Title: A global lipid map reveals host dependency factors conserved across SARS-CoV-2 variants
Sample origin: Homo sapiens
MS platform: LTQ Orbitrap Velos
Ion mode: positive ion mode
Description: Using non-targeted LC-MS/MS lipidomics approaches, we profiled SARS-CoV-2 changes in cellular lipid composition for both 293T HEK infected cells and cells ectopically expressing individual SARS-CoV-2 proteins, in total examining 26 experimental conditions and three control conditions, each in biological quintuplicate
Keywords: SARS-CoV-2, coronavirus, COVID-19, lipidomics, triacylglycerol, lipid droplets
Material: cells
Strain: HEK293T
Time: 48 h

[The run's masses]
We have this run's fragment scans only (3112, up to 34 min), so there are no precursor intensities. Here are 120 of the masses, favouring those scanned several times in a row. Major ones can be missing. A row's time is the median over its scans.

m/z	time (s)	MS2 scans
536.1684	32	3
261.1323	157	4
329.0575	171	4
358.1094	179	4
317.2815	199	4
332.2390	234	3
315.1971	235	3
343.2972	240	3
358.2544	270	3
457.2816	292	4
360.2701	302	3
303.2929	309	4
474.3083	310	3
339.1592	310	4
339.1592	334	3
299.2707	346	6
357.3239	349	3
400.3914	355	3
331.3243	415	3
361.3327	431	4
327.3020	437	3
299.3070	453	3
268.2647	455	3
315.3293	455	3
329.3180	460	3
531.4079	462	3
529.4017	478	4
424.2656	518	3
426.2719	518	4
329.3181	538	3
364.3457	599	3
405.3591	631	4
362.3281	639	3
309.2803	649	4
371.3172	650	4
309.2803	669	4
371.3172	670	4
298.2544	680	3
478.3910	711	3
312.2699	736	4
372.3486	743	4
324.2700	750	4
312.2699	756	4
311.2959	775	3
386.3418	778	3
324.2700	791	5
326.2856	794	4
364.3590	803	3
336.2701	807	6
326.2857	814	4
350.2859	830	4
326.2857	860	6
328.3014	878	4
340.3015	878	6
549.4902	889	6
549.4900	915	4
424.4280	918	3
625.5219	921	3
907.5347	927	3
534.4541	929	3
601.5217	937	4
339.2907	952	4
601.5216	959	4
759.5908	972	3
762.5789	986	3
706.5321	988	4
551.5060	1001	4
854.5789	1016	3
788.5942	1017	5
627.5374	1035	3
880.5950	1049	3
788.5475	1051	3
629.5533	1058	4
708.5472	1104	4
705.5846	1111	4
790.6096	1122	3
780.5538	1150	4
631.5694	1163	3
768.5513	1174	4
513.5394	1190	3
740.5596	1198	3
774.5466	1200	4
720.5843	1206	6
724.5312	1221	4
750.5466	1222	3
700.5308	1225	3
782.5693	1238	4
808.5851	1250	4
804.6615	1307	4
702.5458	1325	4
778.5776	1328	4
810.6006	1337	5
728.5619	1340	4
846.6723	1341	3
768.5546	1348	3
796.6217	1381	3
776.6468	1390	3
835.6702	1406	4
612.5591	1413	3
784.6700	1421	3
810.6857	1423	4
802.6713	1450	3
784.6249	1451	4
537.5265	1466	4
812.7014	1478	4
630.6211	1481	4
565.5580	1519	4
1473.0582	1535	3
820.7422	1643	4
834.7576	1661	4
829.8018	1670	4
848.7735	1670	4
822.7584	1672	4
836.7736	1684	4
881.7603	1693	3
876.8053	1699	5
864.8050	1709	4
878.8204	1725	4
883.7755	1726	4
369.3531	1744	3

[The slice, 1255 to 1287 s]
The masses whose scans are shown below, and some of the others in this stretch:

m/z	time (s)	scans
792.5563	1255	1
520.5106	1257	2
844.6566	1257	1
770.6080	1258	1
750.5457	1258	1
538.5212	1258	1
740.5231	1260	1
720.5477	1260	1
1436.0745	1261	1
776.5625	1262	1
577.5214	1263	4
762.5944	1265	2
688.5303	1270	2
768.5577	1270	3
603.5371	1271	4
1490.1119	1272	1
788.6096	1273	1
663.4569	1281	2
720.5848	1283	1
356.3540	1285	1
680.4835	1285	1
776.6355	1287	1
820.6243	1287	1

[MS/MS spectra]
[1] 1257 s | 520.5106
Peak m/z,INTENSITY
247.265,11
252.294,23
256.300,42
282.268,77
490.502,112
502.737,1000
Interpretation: Tentative composition C34H66NO2+. This scan alone may not settle the call. Much of the strong signal is not assigned to this ion.

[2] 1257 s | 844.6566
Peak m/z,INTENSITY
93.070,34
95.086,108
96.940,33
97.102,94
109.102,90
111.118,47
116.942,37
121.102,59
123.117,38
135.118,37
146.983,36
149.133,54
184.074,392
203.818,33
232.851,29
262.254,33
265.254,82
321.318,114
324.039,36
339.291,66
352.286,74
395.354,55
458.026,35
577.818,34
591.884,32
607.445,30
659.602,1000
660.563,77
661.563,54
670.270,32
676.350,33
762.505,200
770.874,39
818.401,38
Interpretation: Small ions: 149.133 C11H17+, 121.102 C9H13+, 109.102 C8H13+, 97.102 C7H13+, 95.086 C7H11+.

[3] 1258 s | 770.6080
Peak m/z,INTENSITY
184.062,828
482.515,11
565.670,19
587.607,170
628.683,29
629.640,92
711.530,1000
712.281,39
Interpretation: Tentative composition C44H85NO7P+.

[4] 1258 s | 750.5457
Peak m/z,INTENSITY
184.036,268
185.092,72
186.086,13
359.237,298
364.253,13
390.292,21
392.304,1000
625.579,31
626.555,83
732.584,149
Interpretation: Tentative composition C43H77NO7P+. This scan alone may not settle the call.

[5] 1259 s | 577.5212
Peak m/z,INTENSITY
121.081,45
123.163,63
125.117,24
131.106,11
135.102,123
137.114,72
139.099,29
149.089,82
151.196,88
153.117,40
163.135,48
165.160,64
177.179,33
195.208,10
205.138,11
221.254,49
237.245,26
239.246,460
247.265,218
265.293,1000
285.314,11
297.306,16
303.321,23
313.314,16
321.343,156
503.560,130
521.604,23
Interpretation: Tentative composition C37H69O4+. This scan alone may not settle the call. Much of the strong signal is not assigned to this ion.

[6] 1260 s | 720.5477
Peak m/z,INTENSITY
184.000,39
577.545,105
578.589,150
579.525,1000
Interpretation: Tentatively the lipid PE 34:1 (C39H76NO8P, [M+H]+). What was isolated is the M+2 isotope of that ion.

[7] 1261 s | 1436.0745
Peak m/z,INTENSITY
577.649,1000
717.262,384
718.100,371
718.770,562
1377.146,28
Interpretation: Tentative composition C78H153N2O16P2+. Another ion of the same compound would help confirm this. Much of the strong signal is not assigned to this ion.

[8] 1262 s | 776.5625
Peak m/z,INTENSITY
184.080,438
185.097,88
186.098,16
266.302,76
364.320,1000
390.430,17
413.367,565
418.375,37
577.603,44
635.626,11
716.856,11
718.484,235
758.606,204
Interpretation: Tentative composition C45H79NO7P+. This scan alone may not settle the call.

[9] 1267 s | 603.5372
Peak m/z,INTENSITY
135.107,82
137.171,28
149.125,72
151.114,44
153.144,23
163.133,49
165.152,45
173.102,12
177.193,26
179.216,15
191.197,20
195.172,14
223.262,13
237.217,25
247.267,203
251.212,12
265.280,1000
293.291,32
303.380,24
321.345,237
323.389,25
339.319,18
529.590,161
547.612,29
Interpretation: Tentative composition C39H71O4+. This scan alone may not settle the call. Much of the strong signal is not assigned to this ion.

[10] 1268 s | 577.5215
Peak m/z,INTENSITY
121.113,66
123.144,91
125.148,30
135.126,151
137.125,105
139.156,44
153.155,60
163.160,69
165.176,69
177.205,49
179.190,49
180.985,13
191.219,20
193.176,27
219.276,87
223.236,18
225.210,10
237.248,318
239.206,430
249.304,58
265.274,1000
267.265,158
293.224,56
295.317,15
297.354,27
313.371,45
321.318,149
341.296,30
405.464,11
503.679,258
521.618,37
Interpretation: Composition C37H69O4+; not identified further. This scan alone may not settle the call. Much of the strong signal is not assigned to this ion.

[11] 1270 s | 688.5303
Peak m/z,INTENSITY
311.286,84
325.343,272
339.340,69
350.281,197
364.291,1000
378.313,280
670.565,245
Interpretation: Composition C38H75NO7P+; not identified further. This scan alone may not settle the call.

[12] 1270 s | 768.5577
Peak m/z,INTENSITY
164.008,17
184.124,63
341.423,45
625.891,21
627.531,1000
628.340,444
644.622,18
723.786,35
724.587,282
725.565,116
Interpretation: Tentative composition C43H79NO8P+.

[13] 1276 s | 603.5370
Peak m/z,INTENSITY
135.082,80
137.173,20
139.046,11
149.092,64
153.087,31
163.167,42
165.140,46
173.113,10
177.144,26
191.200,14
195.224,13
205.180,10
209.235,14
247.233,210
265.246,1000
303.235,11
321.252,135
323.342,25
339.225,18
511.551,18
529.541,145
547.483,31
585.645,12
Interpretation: Tentative composition C39H71O4+. This scan alone may not settle the call. Much of the strong signal is not assigned to this ion.

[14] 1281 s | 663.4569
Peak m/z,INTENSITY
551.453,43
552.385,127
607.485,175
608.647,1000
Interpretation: Composition C42H64O4P+; not identified further. This scan alone may not settle the call. Much of the strong signal is not assigned to this ion.

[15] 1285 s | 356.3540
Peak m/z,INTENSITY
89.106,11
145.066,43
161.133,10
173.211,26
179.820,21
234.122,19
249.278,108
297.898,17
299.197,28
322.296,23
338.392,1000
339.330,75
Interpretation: Composition C22H46NO2+; not identified further. Much of the strong signal is not assigned to this ion.

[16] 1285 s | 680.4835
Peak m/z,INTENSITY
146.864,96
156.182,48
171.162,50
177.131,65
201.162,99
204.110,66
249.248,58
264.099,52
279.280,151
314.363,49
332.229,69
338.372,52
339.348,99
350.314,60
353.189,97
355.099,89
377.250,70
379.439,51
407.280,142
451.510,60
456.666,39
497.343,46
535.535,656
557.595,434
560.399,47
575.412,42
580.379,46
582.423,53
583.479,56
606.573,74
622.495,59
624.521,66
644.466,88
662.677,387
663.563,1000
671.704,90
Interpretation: Tentative composition C42H67NO4P+. Another ion of the same compound would help confirm this. Much of the strong signal is not assigned to this ion.

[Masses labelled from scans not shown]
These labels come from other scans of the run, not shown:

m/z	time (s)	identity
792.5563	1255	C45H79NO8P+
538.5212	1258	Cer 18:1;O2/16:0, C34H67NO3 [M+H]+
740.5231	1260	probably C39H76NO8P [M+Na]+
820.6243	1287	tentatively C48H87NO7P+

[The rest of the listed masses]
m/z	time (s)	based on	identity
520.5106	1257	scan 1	tentatively C34H66NO2+ (the spectrum may be mixed)
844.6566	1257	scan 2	no label
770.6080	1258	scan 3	tentatively C44H85NO7P+
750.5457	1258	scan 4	tentatively C43H77NO7P+
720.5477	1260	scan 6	perhaps an isotope peak of C39H77NO8P+
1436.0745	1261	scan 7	tentatively C78H153N2O16P2+ (the spectrum may be mixed)
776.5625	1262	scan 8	tentatively C45H79NO7P+
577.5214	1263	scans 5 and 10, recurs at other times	tentatively C37H69O4+ (the spectrum may be mixed) (perhaps background, or a peak's tail)
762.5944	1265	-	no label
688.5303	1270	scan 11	probably C38H75NO7P+
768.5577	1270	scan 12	tentatively C43H79NO8P+
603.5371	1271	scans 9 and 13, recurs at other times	tentatively C39H71O4+ (the spectrum may be mixed) (perhaps background, or a peak's tail)
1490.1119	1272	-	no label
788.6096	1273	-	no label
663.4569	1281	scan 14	probably C42H64O4P+ (the spectrum may be mixed)
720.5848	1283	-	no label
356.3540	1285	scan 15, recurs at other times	probably C22H46NO2+ (the spectrum may be mixed) (perhaps background, or a peak's tail)
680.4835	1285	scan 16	tentatively C42H67NO4P+ (the spectrum may be mixed)
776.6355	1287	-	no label